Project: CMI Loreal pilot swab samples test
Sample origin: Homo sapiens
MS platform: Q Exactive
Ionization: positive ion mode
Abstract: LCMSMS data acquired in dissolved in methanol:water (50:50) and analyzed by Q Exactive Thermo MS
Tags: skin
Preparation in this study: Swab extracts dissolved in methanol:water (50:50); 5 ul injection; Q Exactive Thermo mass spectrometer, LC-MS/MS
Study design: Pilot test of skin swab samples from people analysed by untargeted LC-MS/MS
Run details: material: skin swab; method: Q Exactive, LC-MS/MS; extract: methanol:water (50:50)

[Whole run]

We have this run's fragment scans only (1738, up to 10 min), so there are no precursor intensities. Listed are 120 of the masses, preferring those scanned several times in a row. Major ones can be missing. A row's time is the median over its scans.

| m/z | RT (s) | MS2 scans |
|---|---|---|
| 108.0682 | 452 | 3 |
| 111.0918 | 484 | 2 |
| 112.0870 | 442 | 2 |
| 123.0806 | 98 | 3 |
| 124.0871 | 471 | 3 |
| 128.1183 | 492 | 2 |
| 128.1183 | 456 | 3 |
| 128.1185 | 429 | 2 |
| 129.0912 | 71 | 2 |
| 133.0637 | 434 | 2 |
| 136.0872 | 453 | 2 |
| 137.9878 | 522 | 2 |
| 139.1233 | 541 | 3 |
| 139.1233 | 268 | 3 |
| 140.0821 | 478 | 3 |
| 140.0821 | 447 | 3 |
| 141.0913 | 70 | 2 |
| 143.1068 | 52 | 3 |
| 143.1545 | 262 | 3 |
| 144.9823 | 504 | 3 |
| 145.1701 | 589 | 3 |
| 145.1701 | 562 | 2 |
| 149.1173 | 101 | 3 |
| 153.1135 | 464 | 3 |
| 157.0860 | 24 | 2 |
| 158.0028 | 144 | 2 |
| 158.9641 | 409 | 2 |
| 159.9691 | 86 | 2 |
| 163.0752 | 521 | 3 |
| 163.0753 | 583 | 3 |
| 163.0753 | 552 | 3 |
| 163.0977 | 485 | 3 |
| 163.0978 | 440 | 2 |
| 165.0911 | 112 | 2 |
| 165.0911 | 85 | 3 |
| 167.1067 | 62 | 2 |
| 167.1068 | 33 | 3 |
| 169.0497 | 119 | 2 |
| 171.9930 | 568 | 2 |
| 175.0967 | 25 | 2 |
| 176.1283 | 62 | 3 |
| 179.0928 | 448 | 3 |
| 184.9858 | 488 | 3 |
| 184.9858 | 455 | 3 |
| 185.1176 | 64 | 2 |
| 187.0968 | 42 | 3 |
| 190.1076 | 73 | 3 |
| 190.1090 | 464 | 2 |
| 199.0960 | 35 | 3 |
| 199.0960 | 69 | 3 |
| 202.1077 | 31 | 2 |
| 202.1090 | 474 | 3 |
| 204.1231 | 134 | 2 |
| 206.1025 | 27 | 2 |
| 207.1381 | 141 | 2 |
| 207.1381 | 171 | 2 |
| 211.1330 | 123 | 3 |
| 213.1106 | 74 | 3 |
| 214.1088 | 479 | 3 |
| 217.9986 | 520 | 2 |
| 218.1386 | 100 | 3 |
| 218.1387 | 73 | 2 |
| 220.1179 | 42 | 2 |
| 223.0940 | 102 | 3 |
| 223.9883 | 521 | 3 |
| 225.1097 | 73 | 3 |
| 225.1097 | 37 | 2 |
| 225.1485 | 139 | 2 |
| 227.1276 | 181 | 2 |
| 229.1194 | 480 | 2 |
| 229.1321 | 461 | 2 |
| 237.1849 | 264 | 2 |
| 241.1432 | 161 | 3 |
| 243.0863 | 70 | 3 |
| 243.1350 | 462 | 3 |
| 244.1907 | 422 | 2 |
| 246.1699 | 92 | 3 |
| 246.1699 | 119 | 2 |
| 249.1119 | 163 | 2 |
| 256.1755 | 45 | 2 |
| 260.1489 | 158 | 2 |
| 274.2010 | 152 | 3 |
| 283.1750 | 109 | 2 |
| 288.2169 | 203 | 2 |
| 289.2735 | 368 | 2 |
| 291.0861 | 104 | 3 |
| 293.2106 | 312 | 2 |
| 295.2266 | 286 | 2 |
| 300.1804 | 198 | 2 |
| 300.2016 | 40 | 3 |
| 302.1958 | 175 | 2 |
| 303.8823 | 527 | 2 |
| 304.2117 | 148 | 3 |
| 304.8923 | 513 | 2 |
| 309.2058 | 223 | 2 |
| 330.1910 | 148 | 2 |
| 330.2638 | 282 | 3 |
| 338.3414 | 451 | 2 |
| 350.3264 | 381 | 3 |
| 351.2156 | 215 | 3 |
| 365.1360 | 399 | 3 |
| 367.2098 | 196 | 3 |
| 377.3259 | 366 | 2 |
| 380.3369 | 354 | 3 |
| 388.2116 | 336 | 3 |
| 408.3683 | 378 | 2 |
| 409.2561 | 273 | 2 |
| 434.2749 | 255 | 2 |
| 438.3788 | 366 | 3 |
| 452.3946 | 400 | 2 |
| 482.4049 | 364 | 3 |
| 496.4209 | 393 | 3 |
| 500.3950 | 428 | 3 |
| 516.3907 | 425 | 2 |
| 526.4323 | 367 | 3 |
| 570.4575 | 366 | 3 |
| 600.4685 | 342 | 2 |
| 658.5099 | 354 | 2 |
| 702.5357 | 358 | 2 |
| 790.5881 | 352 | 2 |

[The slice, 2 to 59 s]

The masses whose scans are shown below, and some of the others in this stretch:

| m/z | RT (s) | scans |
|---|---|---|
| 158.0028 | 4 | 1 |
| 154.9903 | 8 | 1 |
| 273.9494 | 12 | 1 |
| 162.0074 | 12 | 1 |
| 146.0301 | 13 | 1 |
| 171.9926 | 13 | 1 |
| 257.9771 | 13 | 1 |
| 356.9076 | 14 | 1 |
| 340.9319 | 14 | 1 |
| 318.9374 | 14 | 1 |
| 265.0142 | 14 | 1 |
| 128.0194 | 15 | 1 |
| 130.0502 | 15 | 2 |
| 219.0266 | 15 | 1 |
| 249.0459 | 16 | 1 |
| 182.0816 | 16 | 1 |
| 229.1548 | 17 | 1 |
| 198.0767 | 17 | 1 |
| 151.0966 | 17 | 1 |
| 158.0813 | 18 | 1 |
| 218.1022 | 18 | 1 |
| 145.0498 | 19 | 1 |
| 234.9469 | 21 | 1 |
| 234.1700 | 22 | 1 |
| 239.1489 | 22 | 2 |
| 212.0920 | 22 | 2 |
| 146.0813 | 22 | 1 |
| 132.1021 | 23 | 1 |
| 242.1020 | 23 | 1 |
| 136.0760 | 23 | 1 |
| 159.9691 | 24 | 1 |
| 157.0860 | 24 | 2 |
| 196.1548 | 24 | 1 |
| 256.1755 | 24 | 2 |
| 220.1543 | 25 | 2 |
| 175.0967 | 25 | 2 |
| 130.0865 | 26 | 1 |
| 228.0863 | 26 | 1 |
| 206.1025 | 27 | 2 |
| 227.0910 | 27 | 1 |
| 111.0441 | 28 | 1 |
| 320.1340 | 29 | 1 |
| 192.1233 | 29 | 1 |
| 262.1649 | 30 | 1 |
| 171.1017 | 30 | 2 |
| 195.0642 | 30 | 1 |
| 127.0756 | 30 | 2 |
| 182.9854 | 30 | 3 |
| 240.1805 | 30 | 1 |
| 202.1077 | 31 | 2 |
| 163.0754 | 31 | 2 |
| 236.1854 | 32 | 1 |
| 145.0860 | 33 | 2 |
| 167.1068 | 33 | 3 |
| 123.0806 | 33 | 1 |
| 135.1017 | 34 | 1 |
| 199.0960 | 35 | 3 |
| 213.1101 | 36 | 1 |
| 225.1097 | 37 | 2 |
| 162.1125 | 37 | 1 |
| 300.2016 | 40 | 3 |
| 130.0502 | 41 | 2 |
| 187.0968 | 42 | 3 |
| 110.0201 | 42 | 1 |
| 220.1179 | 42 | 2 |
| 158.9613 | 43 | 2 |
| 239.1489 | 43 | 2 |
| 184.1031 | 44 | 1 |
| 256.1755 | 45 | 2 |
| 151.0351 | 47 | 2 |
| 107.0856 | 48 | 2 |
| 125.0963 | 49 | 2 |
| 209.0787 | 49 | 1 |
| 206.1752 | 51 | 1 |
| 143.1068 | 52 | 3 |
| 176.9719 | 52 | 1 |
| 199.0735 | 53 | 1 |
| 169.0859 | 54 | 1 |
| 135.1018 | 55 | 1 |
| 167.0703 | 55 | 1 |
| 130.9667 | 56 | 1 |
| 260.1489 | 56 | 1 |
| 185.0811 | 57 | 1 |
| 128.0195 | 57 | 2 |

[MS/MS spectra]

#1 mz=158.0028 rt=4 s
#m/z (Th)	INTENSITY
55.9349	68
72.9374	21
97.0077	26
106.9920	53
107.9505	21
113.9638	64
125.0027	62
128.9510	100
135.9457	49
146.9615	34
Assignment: Likely inorganic or metal-containing ion.

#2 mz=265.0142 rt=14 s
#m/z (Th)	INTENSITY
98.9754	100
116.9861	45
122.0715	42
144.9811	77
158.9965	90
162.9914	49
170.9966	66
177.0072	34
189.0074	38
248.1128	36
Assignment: Reads as calcium adduct ion (CaC12H10O3Na+).

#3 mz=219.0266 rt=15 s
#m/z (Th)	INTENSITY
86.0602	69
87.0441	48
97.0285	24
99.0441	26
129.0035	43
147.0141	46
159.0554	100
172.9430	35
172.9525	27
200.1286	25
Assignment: Fragments with one fitting formula: 99.0441 C5H7O2+, 97.0285 C5H5O2+, 86.0602 C4H8NO+.

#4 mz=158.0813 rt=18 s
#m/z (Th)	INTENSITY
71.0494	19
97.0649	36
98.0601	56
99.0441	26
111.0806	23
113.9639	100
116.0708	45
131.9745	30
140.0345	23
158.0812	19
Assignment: Composition C7H12NO3+; not identified further.

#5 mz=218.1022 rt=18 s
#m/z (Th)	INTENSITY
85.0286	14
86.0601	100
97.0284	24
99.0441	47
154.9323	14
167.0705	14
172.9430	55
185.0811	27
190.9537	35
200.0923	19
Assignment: Ion C9H16NO5+, likely [M+H]+ of C9H15NO5; structure open.
Annotated peaks: 200.0923 C9H14NO4+ (loss of H2O); 99.0441 C5H7O2+; 97.0284 C5H5O2+; 86.0601 C4H8NO+; 85.0286 C4H5O2+
Ranked candidates for C9H15NO5 [M+H]+: CC(=O)CCC(=O)NC(C(=O)O)C(C)O (in silico) (0.13); none of these (0.87)

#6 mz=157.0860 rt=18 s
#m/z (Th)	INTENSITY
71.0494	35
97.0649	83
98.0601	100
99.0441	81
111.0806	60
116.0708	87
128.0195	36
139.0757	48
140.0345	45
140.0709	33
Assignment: Precursor loses H2O to 139.0757, CH2O2 to 111.0806, C2H4O2 to 97.0649. Fragments with one fitting formula: 139.0757 C8H11O2+, 116.0708 C5H10NO2+, 111.0806 C7H11O+, 99.0441 C5H7O2+, 98.0601 C5H8NO+, 97.0649 C6H9O+, 71.0494 C4H7O+.

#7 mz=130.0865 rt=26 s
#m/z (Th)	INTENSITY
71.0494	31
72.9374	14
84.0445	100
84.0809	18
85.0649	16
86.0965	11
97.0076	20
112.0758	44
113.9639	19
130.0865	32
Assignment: Ion C6H12NO2+, likely [M+H]+ of C6H11NO2; structure open.
Annotated peaks: 130.0865 precursor; 112.0758 C6H10NO+ (loss of H2O); 86.0965 C5H12N+ (loss of CO2); 85.0649 C5H9O+ (loss of CH3NO); 84.0809 C5H10N+ (loss of CH2O2); 84.0445 C4H6NO+ (loss of C2H6O); 71.0494 C4H7O+ (loss of C2H5NO)

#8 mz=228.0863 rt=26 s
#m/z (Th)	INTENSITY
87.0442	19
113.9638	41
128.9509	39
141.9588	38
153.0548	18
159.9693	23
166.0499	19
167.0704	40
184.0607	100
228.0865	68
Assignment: Precursor loses C2H5NO2 to 153.0548. Fragments with one fitting formula: 153.0548 C8H9O3+, 87.0442 C4H7O2+.

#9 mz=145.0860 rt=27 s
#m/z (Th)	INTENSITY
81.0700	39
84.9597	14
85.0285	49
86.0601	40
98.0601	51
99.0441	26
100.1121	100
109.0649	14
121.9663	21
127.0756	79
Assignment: Composition C7H13O3+; not identified further. This scan alone may not settle the call. Some main peaks are unassigned, so the spectrum may be mixed.

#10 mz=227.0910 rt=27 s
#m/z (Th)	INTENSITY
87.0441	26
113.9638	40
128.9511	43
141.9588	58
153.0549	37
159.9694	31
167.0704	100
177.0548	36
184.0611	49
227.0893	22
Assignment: Best ion formula, uncertain: C11H15O5+. This spectrum alone may not be enough to confirm it.

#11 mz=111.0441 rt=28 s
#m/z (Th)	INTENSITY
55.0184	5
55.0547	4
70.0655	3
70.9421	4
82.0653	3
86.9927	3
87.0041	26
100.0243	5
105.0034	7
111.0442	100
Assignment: Fragments with one fitting formula: 55.0547 C4H7+, 55.0184 C3H3O+.

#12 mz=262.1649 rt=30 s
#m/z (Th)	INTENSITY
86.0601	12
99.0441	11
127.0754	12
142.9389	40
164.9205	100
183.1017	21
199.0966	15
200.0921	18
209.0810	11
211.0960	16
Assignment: Best ion formula, uncertain: C12H24NO5+. This spectrum alone may not be enough to confirm it. Some main peaks are unassigned, so the spectrum may be mixed.

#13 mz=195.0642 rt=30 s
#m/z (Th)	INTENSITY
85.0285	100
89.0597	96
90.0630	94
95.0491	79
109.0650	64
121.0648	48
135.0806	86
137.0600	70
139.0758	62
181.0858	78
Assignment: Precursor loses C2H2O3 to 121.0648, C3H2O3 to 109.0650. Fragments with one fitting formula: 139.0758 C8H11O2+, 137.0600 C8H9O2+, 135.0806 C9H11O+, 121.0648 C8H9O+, 109.0650 C7H9O+, 95.0491 C6H7O+, 89.0597 C4H9O2+, 85.0285 C4H5O2+. Often a marker: 89.0597 (polyethylene glycol unit); isomers are possible.

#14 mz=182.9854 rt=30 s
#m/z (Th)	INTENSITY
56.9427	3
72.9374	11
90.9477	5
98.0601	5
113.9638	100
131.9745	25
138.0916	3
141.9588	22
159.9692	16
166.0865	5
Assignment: Likely inorganic or metal-containing ion.

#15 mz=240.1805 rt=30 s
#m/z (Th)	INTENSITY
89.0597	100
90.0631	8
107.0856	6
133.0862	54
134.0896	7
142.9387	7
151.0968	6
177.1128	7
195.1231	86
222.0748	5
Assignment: Likely 3,6,9,12-Tetraoxatetradecan-1-ol, CCOCCOCCOCCOCCO (C10H22O5, [M+NH4]+).
Annotated peaks: 195.1231 C8H19O5+ (loss of C2H7N); 177.1128 C8H17O4+; 151.0968 C6H15O4+ (loss of C4H11NO); 107.0856 C8H11+; 89.0597 C4H9O2+
Ranked candidates for C10H22O5 [M+NH4]+: 3,6,9,12-Tetraoxatetradecan-1-ol, CCOCCOCCOCCOCCO (0.71); none of these (0.29)

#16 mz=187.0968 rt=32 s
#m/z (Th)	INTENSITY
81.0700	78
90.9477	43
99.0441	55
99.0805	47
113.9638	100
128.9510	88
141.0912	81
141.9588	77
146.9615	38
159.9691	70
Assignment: Composition C9H15O4+; not identified further. This scan alone may not settle the call. Some main peaks are unassigned, so the spectrum may be mixed.

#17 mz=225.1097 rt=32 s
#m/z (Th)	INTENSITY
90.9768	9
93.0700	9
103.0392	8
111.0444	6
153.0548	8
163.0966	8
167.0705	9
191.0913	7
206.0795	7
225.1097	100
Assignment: Composition C10H18NaO4+; not identified further. Another ion of the same compound would help confirm this.

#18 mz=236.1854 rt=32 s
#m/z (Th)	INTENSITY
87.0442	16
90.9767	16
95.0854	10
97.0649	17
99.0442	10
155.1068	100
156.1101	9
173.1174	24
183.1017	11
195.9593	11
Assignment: Ion C11H26NO4+, likely [M+NH4]+ of C11H22O4; structure open.
Annotated peaks: 173.1174 C9H17O3+; 155.1068 C9H15O2+; 99.0442 C5H7O2+; 97.0649 C6H9O+; 95.0854 C7H11+; 87.0442 C4H7O2+

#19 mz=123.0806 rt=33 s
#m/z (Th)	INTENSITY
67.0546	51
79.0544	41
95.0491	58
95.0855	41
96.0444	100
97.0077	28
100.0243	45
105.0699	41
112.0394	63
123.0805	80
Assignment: Composition C8H11O+; not identified further. This scan alone may not settle the call.

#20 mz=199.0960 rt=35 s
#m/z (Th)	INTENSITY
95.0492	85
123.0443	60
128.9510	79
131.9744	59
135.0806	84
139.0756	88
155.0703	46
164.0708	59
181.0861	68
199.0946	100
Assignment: Precursor loses H2O to 181.0861, C2H4O2 to 139.0756, CH2O2 + H2O to 135.0806. Fragments with one fitting formula: 155.0703 C8H11O3+, 139.0756 C8H11O2+, 135.0806 C9H11O+, 123.0443 C7H7O2+, 95.0492 C6H7O+.

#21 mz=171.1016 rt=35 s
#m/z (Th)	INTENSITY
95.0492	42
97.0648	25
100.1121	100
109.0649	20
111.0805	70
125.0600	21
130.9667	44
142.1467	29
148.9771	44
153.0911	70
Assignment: Ion C9H15O3+, likely [M+H]+ of C9H14O3; structure open.
Annotated peaks: 153.0911 C9H13O2+ (loss of H2O); 125.0600 C7H9O2+ (loss of C2H6O); 111.0805 C7H11O+ (loss of C2H4O2); 109.0649 C7H9O+ (loss of C2H6O2); 97.0648 C6H9O+ (loss of C3H6O2); 95.0492 C6H7O+ (loss of C3H8O2)
Ranked candidates for C9H14O3 [M+H]+: 4-hydroxybut-2-enyl 2-methylbut-2-enoate, CC=C(C)C(=O)OCC=CCO (0.12); 4-hydroxybut-2-enyl 3-methylbut-2-enoate, CC(C)=CC(=O)OCC=CCO (0.05); none of these (0.83)

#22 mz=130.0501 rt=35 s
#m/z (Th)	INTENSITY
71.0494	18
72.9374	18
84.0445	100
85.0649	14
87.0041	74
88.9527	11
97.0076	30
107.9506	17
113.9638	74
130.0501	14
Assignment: Ion C5H8NO3+, likely [M+H]+ of C5H7NO3; structure open. Some main peaks are unassigned, so the spectrum may be mixed.

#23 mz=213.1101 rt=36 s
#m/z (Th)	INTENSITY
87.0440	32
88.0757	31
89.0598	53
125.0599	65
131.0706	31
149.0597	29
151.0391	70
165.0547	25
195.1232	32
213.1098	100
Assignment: Best ion formula, uncertain: C9H18NaO4+. This spectrum alone may not be enough to confirm it.
Annotated peaks: 213.1098 precursor; 131.0706 C6H11O3+ (loss of C3H7NaO); 125.0599 C7H9O2+; 89.0598 C4H9O2+; 87.0440 C4H7O2+

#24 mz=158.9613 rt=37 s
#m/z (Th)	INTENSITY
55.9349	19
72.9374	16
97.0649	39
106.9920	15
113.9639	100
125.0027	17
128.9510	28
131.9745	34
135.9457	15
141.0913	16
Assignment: Likely salt cluster ion.

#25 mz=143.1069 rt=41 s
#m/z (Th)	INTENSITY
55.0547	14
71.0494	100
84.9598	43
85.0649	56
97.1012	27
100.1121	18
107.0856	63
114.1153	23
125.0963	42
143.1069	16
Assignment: Ion C8H15O2+, likely [M+H]+ of C8H14O2; structure open.
Annotated peaks: 143.1069 precursor; 125.0963 C8H13O+ (loss of H2O); 107.0856 C8H11+ (loss of 2 H2O); 97.1012 C7H13+ (loss of CH2O2); 85.0649 C5H9O+ (loss of C3H6O); 71.0494 C4H7O+ (loss of C4H8O); 55.0547 C4H7+ (loss of C4H8O2)

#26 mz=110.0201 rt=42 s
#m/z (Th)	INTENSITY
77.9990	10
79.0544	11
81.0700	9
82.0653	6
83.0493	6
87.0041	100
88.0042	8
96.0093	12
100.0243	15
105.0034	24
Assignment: Likely inorganic or metal-containing ion.

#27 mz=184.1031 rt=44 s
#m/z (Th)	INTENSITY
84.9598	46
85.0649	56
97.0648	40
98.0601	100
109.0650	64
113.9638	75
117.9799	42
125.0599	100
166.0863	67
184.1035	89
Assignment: Not annotated.

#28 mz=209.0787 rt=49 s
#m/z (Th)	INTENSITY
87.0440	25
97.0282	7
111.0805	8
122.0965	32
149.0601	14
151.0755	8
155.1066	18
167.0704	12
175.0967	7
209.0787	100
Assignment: Fragments with one fitting formula: 111.0805 C7H11O+, 97.0282 C5H5O2+, 87.0440 C4H7O2+.

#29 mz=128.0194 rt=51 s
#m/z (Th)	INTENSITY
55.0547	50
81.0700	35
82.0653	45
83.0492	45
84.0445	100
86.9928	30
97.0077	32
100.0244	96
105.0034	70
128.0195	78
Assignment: Reads as magnesium adduct ion (MgC3H6NO3+). This scan alone may not settle the call.

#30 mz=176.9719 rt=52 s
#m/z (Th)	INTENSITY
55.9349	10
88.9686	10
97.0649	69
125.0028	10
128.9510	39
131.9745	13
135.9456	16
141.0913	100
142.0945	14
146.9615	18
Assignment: Likely inorganic or metal-containing ion.

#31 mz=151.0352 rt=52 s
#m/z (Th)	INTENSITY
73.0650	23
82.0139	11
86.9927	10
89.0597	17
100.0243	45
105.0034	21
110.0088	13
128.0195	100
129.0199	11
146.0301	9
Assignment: Reads as magnesium adduct ion (MgC5H7N2O2+).

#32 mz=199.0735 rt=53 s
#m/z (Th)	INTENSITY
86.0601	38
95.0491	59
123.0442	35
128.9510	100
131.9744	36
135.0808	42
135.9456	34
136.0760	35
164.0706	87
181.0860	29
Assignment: Reads as calcium adduct ion (CaC5H16N2O2Na+). This scan alone may not settle the call.

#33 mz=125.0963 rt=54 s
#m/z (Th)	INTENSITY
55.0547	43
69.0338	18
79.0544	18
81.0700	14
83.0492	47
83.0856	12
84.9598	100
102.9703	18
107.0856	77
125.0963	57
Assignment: This mass peaks at the same time as that of scan 25, and the two masses fit one molecule, C8H14O2, as [M+H]+ there and [M+H-H2O]+ here. The ion is then C8H13O+.
Annotated peaks: 125.0963 precursor; 107.0856 C8H11+ (loss of H2O); 83.0856 C6H11+ (loss of C2H2O); 83.0492 C5H7O+ (loss of C3H6); 81.0700 C6H9+ (loss of C2H4O); 79.0544 C6H7+ (loss of C2H6O); 69.0338 C4H5O+ (loss of C4H8); 55.0547 C4H7+ (loss of C4H6O)
Ranked candidates for C8H12O [M+H]+: 3,5-Dimethyl-2-cyclohexen-1-one, CC1=CC(=O)CC(C)C1 (0.04); 3,4-dimethylcyclohex-2-en-1-one, CC1=CC(=O)CCC1C (0.04); 2,5-dimethylcyclohex-2-en-1-one, CC1=CCC(C)CC1=O (0.04); none of these (0.88)

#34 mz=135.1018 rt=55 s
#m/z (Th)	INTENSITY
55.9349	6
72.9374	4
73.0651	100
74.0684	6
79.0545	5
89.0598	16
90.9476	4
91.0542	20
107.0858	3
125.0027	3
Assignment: Likely 2-(2-Ethoxyethoxy)ethanol, CCOCCOCCO (C6H14O3, [M+H]+). Likely class: Organooxygen compounds. This scan alone may not settle the call.
Annotated peaks: 89.0598 C4H9O2+ (loss of C2H6O); 73.0651 C4H9O+ (loss of C2H6O2)
Ranked candidates for C6H14O3 [M+H]+: 2-(2-Ethoxyethoxy)ethanol, CCOCCOCCO (0.77); none of these (0.23)

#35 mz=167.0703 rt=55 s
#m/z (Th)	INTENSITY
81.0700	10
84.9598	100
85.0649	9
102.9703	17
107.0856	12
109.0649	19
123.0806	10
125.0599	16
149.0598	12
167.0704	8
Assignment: Ion C9H11O3+, likely [M+H]+ of C9H10O3; structure open. Some main peaks are unassigned, so the spectrum may be mixed.

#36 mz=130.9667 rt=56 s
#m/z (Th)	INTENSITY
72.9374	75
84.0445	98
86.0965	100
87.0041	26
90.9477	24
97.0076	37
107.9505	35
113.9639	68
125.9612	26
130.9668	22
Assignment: Reads as iron adduct ion (FeC2H5NO2+).

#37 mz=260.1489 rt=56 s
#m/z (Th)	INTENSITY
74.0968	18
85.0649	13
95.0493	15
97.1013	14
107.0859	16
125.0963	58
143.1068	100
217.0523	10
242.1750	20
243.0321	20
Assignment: Best ion formula, uncertain: C12H22NO5+.
Annotated peaks: 143.1068 C8H15O2+; 125.0963 C8H13O+; 107.0859 C8H11+; 97.1013 C7H13+; 95.0493 C6H7O+; 85.0649 C5H9O+; 74.0968 C4H12N+

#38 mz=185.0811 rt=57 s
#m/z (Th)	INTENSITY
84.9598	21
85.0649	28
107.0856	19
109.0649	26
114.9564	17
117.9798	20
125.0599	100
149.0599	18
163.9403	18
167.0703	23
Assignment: Ion C9H13O4+, likely [M+H]+ of C9H12O4; structure open.
Annotated peaks: 167.0703 C9H11O3+ (loss of H2O); 149.0599 C9H9O2+ (loss of 2 H2O); 125.0599 C7H9O2+ (loss of C2H4O2); 109.0649 C7H9O+ (loss of C2H4O3); 107.0856 C8H11+ (loss of CH2O4); 85.0649 C5H9O+

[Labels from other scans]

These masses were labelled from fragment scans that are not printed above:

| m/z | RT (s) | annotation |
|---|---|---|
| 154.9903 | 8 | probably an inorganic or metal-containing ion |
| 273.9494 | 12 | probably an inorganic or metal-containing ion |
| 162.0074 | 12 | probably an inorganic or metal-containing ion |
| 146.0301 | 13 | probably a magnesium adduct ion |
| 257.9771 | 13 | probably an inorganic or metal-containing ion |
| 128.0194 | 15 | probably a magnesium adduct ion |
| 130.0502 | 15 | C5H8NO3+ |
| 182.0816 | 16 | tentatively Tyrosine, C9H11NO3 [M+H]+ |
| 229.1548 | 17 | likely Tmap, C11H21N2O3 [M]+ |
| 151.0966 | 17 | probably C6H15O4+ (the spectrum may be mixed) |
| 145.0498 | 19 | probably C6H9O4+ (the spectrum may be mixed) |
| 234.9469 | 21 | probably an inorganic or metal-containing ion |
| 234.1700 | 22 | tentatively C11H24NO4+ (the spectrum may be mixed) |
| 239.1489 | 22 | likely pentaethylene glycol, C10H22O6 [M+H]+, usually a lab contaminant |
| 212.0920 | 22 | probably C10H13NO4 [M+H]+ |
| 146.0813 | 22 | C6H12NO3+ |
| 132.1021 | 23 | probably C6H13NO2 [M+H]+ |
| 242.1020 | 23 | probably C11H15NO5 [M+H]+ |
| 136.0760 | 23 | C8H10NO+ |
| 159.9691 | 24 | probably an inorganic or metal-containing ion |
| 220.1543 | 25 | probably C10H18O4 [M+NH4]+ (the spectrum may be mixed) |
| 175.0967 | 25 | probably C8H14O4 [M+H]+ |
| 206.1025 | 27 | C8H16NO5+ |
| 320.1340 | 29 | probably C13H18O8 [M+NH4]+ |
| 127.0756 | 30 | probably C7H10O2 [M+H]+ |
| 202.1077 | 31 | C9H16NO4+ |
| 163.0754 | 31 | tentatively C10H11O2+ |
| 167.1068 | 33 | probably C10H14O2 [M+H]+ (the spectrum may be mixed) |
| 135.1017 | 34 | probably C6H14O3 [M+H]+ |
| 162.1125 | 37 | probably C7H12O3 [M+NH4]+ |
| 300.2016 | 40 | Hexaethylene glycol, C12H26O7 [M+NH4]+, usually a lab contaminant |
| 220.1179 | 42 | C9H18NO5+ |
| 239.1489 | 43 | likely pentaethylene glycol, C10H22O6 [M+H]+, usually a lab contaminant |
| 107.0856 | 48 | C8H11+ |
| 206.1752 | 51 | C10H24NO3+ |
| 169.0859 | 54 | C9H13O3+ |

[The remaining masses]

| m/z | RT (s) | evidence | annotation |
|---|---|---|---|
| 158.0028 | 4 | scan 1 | probably an inorganic or metal-containing ion |
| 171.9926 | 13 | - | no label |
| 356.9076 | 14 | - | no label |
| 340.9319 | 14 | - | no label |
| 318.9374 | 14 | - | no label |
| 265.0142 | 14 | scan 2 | probably a calcium adduct ion |
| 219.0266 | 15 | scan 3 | no label |
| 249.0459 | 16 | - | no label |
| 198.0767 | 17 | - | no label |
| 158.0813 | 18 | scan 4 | probably C7H12NO3+ |
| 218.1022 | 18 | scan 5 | probably C9H15NO5 [M+H]+ |
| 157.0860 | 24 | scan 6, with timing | probably [M+H-H2O]+ of the molecule that gives 175.0967 (C8H14O4) |
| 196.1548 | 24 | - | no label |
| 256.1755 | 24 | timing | probably [M+NH4]+ of the molecule that gives 239.1489 (likely pentaethylene glycol), usually a lab contaminant |
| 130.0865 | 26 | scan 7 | probably C6H11NO2 [M+H]+ |
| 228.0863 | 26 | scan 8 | no label |
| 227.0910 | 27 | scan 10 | tentatively C11H15O5+ |
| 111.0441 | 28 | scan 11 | no label |
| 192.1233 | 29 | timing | probably [M+NH4]+ of the molecule that gives 175.0967 (C8H14O4) |
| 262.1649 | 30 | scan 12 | tentatively C12H24NO5+ (the spectrum may be mixed) |
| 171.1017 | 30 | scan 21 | probably C9H14O3 [M+H]+ |
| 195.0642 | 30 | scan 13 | no label |
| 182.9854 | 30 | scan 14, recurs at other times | probably an inorganic or metal-containing ion (perhaps background, or a peak's tail) |
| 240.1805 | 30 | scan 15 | likely 3,6,9,12-Tetraoxatetradecan-1-ol, C10H22O5 [M+NH4]+, usually a lab contaminant |
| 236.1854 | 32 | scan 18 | probably C11H22O4 [M+NH4]+ |
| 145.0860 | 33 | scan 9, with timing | probably [M+H]+ of the molecule that gives 162.1125 (C7H12O3) |
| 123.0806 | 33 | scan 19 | probably C8H11O+ |
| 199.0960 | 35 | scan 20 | no label |
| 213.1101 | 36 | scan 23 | tentatively C9H18NaO4+ |
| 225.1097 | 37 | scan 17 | probably C10H18NaO4+ |
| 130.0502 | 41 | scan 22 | probably C5H7NO3 [M+H]+ (the spectrum may be mixed) |
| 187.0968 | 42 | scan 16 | probably C9H15O4+ (the spectrum may be mixed) |
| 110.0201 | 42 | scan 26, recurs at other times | probably an inorganic or metal-containing ion (perhaps background, or a peak's tail) |
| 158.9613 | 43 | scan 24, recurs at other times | probably a salt cluster ion (perhaps background, or a peak's tail) |
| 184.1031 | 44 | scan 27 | no label |
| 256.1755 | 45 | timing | probably [M+NH4]+ of the molecule that gives 239.1489 (likely pentaethylene glycol), usually a lab contaminant |
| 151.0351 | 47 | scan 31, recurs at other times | probably a magnesium adduct ion (perhaps background, or a peak's tail) |
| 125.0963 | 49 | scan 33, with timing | probably [M+H-H2O]+ of the molecule that gives 143.1068 (C8H14O2) |
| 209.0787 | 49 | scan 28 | no label |
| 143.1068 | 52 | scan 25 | probably C8H14O2 [M+H]+ |
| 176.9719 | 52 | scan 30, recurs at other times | probably an inorganic or metal-containing ion (perhaps background, or a peak's tail) |
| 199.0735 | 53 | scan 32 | probably a calcium adduct ion |
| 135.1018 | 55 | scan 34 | likely 2-(2-Ethoxyethoxy)ethanol, C6H14O3 [M+H]+, usually a lab contaminant |
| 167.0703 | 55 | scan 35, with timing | probably [M+H-H2O]+ of the molecule that gives 185.0811 (C9H12O4) |
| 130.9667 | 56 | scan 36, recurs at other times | probably an iron adduct ion (perhaps background, or a peak's tail) |
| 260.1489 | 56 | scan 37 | tentatively C12H22NO5+ |
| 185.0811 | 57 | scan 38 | probably C9H12O4 [M+H]+ |
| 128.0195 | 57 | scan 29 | probably a magnesium adduct ion |

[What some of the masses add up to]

- At 22 s, 2 masses probably come from one molecule, likely pentaethylene glycol (C10H22O6), usually a lab contaminant: 239.1489 [M+H]+ and 256.1755 [M+NH4]+.
- At 25 s, 3 masses probably come from one molecule, C8H14O4: 175.0967 [M+H]+, 192.1233 [M+NH4]+ and 157.0860 [M+H-H2O]+.
- At 37 s, 2 masses probably come from one molecule, C7H12O3: 162.1125 [M+NH4]+ and 145.0860 [M+H]+.
- At 43 s, 2 masses probably come from one molecule, likely pentaethylene glycol (C10H22O6), usually a lab contaminant: 239.1489 [M+H]+ and 256.1755 [M+NH4]+.
- At 52 s, 2 masses probably come from one molecule, C8H14O2: 143.1068 [M+H]+ and 125.0963 [M+H-H2O]+.
- At 57 s, 2 masses probably come from one molecule, C9H12O4: 185.0811 [M+H]+ and 167.0703 [M+H-H2O]+.